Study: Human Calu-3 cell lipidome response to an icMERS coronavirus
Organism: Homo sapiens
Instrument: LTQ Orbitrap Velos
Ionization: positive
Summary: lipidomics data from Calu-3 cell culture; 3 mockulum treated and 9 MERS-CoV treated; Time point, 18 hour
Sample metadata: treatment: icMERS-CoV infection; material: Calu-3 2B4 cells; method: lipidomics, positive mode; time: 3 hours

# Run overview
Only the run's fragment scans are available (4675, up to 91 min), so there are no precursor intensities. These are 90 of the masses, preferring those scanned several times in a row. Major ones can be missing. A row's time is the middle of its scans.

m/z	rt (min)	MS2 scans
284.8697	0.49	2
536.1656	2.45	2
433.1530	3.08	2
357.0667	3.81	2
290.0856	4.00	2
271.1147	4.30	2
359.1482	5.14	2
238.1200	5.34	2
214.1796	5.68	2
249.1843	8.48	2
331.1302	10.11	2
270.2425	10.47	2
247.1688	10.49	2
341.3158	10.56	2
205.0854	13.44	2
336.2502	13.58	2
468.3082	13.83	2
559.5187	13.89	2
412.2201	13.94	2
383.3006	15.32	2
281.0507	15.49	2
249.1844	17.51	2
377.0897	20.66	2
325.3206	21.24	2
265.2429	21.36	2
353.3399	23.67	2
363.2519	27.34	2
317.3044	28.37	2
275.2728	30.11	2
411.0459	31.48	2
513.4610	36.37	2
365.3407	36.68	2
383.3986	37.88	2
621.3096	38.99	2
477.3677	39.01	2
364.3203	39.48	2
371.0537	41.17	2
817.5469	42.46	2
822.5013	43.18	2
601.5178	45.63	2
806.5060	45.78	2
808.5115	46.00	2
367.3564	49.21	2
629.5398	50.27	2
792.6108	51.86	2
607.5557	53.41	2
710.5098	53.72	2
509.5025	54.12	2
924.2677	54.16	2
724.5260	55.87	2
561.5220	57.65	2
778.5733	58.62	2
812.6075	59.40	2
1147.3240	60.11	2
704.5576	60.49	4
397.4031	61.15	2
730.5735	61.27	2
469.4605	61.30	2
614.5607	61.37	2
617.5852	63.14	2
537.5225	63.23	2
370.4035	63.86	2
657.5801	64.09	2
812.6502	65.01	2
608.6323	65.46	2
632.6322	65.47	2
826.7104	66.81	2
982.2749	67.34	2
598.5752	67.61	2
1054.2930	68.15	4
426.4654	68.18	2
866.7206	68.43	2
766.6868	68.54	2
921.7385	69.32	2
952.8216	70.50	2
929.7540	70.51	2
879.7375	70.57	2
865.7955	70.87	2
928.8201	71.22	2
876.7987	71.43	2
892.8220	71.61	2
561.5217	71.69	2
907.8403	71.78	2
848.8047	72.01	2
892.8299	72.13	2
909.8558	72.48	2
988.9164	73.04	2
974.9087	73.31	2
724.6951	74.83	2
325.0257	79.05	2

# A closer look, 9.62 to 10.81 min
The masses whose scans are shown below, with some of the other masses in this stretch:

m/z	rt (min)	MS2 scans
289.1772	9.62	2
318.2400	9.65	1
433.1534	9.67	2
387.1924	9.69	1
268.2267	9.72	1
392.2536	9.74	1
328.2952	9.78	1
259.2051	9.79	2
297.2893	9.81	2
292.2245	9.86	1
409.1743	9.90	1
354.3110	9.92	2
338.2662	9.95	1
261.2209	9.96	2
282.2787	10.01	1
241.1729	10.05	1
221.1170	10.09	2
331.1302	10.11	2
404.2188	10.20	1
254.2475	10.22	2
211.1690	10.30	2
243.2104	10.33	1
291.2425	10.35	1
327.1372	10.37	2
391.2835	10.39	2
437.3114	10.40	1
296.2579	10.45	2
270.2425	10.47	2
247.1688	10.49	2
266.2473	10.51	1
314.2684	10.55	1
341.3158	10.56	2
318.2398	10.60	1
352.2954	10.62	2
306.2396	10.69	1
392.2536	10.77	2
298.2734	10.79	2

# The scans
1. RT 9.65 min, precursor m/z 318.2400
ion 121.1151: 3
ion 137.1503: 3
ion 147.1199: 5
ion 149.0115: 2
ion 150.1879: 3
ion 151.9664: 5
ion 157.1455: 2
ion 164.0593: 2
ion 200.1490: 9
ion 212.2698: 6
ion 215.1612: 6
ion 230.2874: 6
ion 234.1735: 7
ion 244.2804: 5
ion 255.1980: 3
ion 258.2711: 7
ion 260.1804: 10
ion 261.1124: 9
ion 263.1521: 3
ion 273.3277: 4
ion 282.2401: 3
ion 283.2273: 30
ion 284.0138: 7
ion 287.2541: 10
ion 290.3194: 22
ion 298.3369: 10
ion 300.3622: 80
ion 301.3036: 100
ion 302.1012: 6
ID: The ion is C18H33NNaO2+. Another ion of the same compound would help confirm this. Some main peaks are unassigned, so the spectrum may be mixed.

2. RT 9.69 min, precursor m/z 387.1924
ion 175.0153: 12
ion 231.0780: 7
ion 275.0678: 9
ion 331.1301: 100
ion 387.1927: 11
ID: Mass differences fit C4H8 to 331.1301. Candidate ion formulas, none certain: C19H32O6P+ 0.55; C24H28NaO3+ 0.09. If C19H32O6P+: peaks explained: 331.1301 C15H24O6P+, 275.0678 C11H16O6P+, 231.0780 C10H16O4P+, 175.0153 C6H8O4P+.

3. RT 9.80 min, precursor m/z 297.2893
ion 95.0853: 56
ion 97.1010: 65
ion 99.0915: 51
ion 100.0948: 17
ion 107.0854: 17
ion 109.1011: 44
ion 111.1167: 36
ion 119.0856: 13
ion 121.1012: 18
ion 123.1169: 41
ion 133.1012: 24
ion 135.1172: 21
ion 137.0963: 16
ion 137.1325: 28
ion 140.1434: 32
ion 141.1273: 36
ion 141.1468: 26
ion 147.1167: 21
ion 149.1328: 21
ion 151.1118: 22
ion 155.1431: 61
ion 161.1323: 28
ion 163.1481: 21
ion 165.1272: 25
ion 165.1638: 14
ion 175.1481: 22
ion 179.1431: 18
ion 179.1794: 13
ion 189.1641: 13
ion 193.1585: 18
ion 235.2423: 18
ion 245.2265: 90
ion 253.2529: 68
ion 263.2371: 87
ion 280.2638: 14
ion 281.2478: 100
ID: Ion C18H37N2O+, likely [M+H]+ of C18H36N2O; structure open. A better scan would help confirm this. (p = 0.80).
Peaks:
  95.0853 C7H11+
  97.1010 C7H13+
  99.0915 C5H11N2+
  107.0854 C8H11+
  109.1011 C8H13+
  111.1167 C8H15+
  119.0856 C9H11+
  121.1012 C9H13+
  123.1169 C9H15+
  133.1012 C10H13+
  135.1172 C10H15+
  137.0963 C9H13O+
  137.1325 C10H17+
  140.1434 C9H18N+
  141.1273 C9H17O+
  147.1167 C11H15+
  149.1328 C11H17+
  151.1118 C10H15O+
  155.1431 C10H19O+
  161.1323 C12H17+
  163.1481 C12H19+
  165.1638 C12H21+
  179.1794 C13H23+
  235.2423 C17H31+ (CH6N2O lost)
  253.2529 C17H33O+ (CH4N2 lost)
  280.2638 C18H34NO+ (NH3 lost)
Chance of each structure for C18H36N2O [M+H]+:
  N-(2,2,6,6-tetramethylpiperidin-4-yl)nonanamide, CCCCCCCCC(=O)NC1CC(C)(C)NC(C)(C)C1 (0.15)
  CC1(C)CC(OC2CC(C)(C)NC(C)(C)C2)CC(C)(C)N1 (0.13)
  CC1(C)CCCC(C)(C)N1N1C(C)(C)CC(O)CC1(C)C (0.09)
  something else (0.63)

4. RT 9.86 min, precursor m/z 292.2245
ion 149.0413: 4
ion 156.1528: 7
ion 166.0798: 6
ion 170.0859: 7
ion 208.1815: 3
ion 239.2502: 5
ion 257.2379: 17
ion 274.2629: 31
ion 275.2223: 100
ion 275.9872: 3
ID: Best ion formula, uncertain: C16H31NNaO2+. Another ion of the same compound would help confirm this. (p = 0.88)

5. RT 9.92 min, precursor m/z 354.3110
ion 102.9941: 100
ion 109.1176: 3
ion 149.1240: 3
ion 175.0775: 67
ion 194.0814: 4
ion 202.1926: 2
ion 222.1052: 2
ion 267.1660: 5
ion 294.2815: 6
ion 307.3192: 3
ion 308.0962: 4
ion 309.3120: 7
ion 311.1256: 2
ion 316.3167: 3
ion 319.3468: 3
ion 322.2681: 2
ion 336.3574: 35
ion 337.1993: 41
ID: Likely siloxane background ion. A better scan would help confirm this. (p = 0.93)

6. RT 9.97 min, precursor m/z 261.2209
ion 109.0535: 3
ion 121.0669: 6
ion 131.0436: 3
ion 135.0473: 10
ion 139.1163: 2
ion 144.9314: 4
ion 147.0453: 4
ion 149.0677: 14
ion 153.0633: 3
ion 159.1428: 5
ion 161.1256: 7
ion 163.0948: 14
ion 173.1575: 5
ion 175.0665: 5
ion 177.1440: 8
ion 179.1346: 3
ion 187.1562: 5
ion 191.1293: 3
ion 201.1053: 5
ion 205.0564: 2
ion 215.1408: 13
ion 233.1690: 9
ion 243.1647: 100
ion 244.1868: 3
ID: The ion is C18H29O+. A better scan would help confirm this. Some main peaks are unassigned, so the spectrum may be mixed.

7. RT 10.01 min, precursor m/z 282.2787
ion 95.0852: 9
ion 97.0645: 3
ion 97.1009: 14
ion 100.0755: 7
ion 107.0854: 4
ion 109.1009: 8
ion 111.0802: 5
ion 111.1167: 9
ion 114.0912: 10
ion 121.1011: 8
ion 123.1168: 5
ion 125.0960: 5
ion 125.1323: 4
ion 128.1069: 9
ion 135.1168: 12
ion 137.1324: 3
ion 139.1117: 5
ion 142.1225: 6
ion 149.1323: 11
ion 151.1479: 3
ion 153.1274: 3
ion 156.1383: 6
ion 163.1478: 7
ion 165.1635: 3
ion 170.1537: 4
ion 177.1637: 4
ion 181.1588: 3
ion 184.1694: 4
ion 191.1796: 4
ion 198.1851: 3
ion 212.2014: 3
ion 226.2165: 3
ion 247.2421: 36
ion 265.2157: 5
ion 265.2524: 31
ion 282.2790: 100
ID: C18H35NO, seen as [M+H]+: FA 18:1 amide. Double-bond position and branching are not determined.
Peaks:
  95.0852 C7H11+
  97.0645 C6H9O+
  97.1009 C7H13+
  100.0755 C5H10NO+
  107.0854 C8H11+
  109.1009 C8H13+
  111.0802 C7H11O+
  111.1167 C8H15+
  114.0912 C6H12NO+
  121.1011 C9H13+
  123.1168 C9H15+
  125.0960 C8H13O+
  125.1323 C9H17+
  128.1069 C7H14NO+
  135.1168 C10H15+
  137.1324 C10H17+
  139.1117 C9H15O+
  142.1225 C8H16NO+
  149.1323 C11H17+
  151.1479 C11H19+
  153.1274 C10H17O+
  156.1383 C9H18NO+
  165.1635 C12H21+
  170.1537 C10H20NO+
  181.1588 C12H21O+
  184.1694 C11H22NO+ (C7H14 lost)
  198.1851 C12H24NO+ (C6H12 lost)
  212.2014 C13H26NO+ (C5H10 lost)
  226.2165 C14H28NO+ (C4H8 lost)
  247.2421 C18H31+ (H2O + NH3 lost)
  265.2524 C18H33O+ (NH3 lost)
  282.2790 C18H36NO+ precursor

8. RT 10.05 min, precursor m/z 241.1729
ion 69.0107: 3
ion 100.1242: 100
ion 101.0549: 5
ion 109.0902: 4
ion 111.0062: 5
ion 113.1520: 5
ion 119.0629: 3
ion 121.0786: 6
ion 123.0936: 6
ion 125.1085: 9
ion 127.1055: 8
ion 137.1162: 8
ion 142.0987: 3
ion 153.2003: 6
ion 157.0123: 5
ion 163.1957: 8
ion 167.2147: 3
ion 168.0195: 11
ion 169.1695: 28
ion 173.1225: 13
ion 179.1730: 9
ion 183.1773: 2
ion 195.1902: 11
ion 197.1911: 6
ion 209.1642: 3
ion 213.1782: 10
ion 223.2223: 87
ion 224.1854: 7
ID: Likely N,N'-Dicyclohexylthiourea, S=C(NC1CCCCC1)NC1CCCCC1 (C13H24N2S, [M+H]+). A better scan would help confirm this. (p = 0.81).
Peaks:
  121.0786 C4H13N2S+
  169.1695 C10H21N2+ (C3H4S lost)
Chance of each structure for C13H24N2S [M+H]+:
  N,N'-Dicyclohexylthiourea, S=C(NC1CCCCC1)NC1CCCCC1 (0.81)
  something else (0.19)

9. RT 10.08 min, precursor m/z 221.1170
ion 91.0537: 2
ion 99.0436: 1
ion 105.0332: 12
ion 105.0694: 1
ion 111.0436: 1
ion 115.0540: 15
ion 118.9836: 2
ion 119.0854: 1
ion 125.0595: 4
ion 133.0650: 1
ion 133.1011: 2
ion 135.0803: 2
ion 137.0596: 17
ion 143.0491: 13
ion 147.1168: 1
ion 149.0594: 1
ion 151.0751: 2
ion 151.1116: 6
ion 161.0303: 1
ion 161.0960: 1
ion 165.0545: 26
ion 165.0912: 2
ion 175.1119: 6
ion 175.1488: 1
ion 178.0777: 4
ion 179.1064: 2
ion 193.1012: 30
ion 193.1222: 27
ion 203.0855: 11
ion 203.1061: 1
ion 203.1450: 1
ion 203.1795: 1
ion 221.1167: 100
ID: Ion C13H17O3+, likely [M+H]+ of C13H16O3; structure open. (p = 0.73).
Peaks:
  91.0537 C7H7+
  105.0332 C7H5O+
  111.0436 C6H7O2+
  115.0540 C9H7+
  125.0595 C7H9O2+ (C6H8O lost)
  133.1011 C10H13+ (C3H4O3 lost)
  135.0803 C9H11O+ (C4H6O2 lost)
  137.0596 C8H9O2+ (C5H8O lost)
  143.0491 C10H7O+
  151.0751 C9H11O2+ (C4H6O lost)
  151.1116 C10H15O+ (C3H2O2 lost)
  165.0545 C9H9O3+ (C4H8 lost)
  165.0912 C10H13O2+ (C3H4O lost)
  175.1119 C12H15O+ (CH2O2 lost)
  179.1064 C11H15O2+ (C2H2O lost)
  193.1222 C12H17O2+ (CO lost)
  221.1167 C13H17O3+ precursor
Chance of each structure for C13H16O3 [M+H]+:
  8-methoxy-2,2-dimethyl-3,4-dihydrochromene-6-carbaldehyde, COc1cc(C=O)cc2c1OC(C)(C)CC2 (0.28)
  something else (0.72)

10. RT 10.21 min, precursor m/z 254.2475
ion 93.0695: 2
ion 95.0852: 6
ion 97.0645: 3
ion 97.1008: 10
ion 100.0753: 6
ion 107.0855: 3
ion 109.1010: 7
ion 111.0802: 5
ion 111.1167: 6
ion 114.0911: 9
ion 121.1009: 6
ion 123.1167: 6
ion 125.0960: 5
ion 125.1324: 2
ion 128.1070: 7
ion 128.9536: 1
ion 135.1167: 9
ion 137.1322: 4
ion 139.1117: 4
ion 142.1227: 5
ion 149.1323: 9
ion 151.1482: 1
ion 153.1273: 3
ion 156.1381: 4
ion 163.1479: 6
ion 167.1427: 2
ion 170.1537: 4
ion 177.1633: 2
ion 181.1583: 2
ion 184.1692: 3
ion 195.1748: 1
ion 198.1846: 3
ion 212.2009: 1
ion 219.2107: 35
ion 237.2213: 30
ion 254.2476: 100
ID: Ion C16H32NO+, likely [M+H]+ of C16H31NO; structure open. (p = 0.91).
Peaks:
  93.0695 C7H9+
  95.0852 C7H11+
  97.0645 C6H9O+
  97.1008 C7H13+
  100.0753 C5H10NO+
  107.0855 C8H11+
  109.1010 C8H13+
  111.0802 C7H11O+
  111.1167 C8H15+
  114.0911 C6H12NO+
  121.1009 C9H13+
  123.1167 C9H15+
  125.0960 C8H13O+
  125.1324 C9H17+
  128.1070 C7H14NO+
  135.1167 C10H15+
  137.1322 C10H17+
  139.1117 C9H15O+
  142.1227 C8H16NO+
  153.1273 C10H17O+
  156.1381 C9H18NO+ (C7H14 lost)
  167.1427 C11H19O+ (C5H13N lost)
  170.1537 C10H20NO+ (C6H12 lost)
  177.1633 C13H21+
  181.1583 C12H21O+ (C4H11N lost)
  184.1692 C11H22NO+ (C5H10 lost)
  198.1846 C12H24NO+ (C4H8 lost)
  219.2107 C16H27+ (H2O + NH3 lost)
  237.2213 C16H29O+ (NH3 lost)
  254.2476 C16H32NO+ precursor

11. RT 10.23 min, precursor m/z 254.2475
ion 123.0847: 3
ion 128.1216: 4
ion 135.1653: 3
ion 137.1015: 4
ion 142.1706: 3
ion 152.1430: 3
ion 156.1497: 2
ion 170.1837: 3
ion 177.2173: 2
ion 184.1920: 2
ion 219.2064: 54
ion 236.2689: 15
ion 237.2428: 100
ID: Best ion formula, uncertain: C16H32NO+. A better scan would help confirm this.

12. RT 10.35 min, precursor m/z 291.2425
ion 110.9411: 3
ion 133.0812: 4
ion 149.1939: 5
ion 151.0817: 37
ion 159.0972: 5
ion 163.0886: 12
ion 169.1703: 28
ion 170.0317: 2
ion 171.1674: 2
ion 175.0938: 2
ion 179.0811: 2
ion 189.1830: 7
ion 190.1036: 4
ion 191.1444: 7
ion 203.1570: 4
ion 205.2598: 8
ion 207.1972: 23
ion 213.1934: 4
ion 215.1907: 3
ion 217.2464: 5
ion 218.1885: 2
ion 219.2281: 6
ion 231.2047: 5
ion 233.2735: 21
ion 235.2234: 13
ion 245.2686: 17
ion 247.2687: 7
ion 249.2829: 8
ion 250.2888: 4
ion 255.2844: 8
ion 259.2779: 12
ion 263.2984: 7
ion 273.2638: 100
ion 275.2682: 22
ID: Best ion formula, uncertain: C18H31N2O+. A better scan would help confirm this. Some main peaks are unassigned, so the spectrum may be mixed.

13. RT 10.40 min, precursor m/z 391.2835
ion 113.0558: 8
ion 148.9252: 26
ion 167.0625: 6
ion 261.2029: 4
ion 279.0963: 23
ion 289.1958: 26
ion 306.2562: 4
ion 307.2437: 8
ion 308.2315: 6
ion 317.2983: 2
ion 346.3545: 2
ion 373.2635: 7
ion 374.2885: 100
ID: Best ion formula, uncertain: C24H39O4+. A better scan would help confirm this. Some main peaks are unassigned, so the spectrum may be mixed.

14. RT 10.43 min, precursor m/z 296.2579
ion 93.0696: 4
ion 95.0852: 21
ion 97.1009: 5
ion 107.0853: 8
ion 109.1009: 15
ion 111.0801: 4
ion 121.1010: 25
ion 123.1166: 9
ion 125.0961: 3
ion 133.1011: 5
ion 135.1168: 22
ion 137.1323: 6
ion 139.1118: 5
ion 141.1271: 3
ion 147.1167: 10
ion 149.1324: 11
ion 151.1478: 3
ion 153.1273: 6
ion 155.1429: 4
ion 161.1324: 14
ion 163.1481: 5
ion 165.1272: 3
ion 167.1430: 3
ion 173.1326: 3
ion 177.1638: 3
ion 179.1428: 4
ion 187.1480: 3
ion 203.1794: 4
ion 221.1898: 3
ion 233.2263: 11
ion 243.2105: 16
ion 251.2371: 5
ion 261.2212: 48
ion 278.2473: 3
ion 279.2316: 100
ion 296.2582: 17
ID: The ion is C18H34NO2+. (p = 1.00).
Peaks:
  93.0696 C7H9+
  95.0852 C7H11+
  97.1009 C7H13+
  107.0853 C8H11+
  109.1009 C8H13+
  111.0801 C7H11O+
  121.1010 C9H13+
  123.1166 C9H15+
  133.1011 C10H13+
  135.1168 C10H15+
  137.1323 C10H17+
  139.1118 C9H15O+
  147.1167 C11H15+
  149.1324 C11H17+
  153.1273 C10H17O+
  161.1324 C12H17+
  163.1481 C12H19+
  179.1428 C12H19O+
  233.2263 C17H29+ (CH5NO2 lost)
  243.2105 C18H27+ (2 H2O + NH3 lost)
  251.2371 C17H31O+ (CH3NO lost)
  261.2212 C18H29O+ (H2O + NH3 lost)
  279.2316 C18H31O2+ (NH3 lost)
  296.2582 C18H34NO2+ precursor

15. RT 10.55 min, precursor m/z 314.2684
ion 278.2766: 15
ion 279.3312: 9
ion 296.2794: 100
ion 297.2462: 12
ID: Best ion formula, uncertain: C18H36NO3+. Some main peaks are unassigned, so the spectrum may be mixed.

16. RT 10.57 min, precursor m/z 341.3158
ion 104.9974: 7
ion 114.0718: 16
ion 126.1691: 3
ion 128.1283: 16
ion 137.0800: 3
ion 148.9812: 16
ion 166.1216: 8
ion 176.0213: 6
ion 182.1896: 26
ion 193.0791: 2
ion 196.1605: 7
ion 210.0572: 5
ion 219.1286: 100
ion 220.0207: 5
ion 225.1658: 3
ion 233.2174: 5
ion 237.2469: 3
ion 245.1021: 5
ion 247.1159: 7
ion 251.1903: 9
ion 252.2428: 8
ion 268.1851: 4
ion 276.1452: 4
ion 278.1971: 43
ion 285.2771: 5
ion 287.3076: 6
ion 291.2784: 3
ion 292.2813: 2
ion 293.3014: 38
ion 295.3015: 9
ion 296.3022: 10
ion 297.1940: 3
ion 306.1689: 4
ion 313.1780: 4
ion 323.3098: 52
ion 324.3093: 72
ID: Best ion formula, uncertain: C20H41N2O2+. Some main peaks are unassigned, so the spectrum may be mixed.

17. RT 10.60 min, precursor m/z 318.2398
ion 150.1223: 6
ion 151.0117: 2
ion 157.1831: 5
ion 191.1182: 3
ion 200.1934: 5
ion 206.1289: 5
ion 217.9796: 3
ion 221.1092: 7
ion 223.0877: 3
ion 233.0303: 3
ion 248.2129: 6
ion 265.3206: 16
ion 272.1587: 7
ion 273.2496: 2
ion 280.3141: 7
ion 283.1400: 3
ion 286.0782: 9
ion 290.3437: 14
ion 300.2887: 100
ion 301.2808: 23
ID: The ion is C18H33NNaO2+. Another ion of the same compound would help confirm this. Some main peaks are unassigned, so the spectrum may be mixed.

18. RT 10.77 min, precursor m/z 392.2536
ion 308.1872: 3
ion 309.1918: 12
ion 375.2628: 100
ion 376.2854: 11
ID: The ion is C21H34N3O4+. A better scan would help confirm this. Some main peaks are unassigned, so the spectrum may be mixed.

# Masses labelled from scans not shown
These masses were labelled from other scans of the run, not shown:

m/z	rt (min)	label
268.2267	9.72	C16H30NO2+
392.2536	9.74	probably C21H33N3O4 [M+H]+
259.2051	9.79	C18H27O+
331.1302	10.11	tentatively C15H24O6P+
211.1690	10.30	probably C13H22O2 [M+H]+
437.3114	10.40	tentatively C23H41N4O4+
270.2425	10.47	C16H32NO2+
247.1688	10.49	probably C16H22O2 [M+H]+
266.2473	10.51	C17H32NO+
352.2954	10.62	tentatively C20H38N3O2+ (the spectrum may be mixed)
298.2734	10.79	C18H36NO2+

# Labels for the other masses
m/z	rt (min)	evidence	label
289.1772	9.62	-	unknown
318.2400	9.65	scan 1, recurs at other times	probably C18H33NNaO2+ (the spectrum may be mixed) (perhaps background, or a peak's tail)
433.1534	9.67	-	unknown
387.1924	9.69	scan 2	unknown
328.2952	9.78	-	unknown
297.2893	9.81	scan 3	probably C18H36N2O [M+H]+
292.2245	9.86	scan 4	tentatively C16H31NNaO2+
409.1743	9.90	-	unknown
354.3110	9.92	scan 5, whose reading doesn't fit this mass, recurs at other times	unknown (perhaps background, or a peak's tail)
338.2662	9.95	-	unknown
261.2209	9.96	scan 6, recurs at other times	probably C18H29O+ (the spectrum may be mixed) (perhaps background, or a peak's tail)
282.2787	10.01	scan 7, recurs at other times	putatively FA 18:1 amide, C18H35NO [M+H]+, usually a lab contaminant (perhaps background, or a peak's tail)
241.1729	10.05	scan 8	likely N,N'-Dicyclohexylthiourea, C13H24N2S [M+H]+, usually a lab contaminant
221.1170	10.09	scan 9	probably C13H16O3 [M+H]+
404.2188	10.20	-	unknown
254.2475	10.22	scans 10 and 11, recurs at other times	probably C16H31NO [M+H]+ (perhaps background, or a peak's tail)
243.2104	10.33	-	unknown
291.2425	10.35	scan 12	tentatively C18H31N2O+ (the spectrum may be mixed)
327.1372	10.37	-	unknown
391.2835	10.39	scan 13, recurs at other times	tentatively C24H39O4+ (the spectrum may be mixed) (perhaps background, or a peak's tail)
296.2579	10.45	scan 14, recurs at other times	C18H34NO2+ (perhaps background, or a peak's tail)
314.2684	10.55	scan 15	tentatively C18H36NO3+ (the spectrum may be mixed)
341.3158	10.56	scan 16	tentatively C20H41N2O2+ (the spectrum may be mixed)
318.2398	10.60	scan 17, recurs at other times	probably C18H33NNaO2+ (the spectrum may be mixed) (perhaps background, or a peak's tail)
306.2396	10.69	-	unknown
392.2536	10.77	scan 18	probably C21H34N3O4+ (the spectrum may be mixed)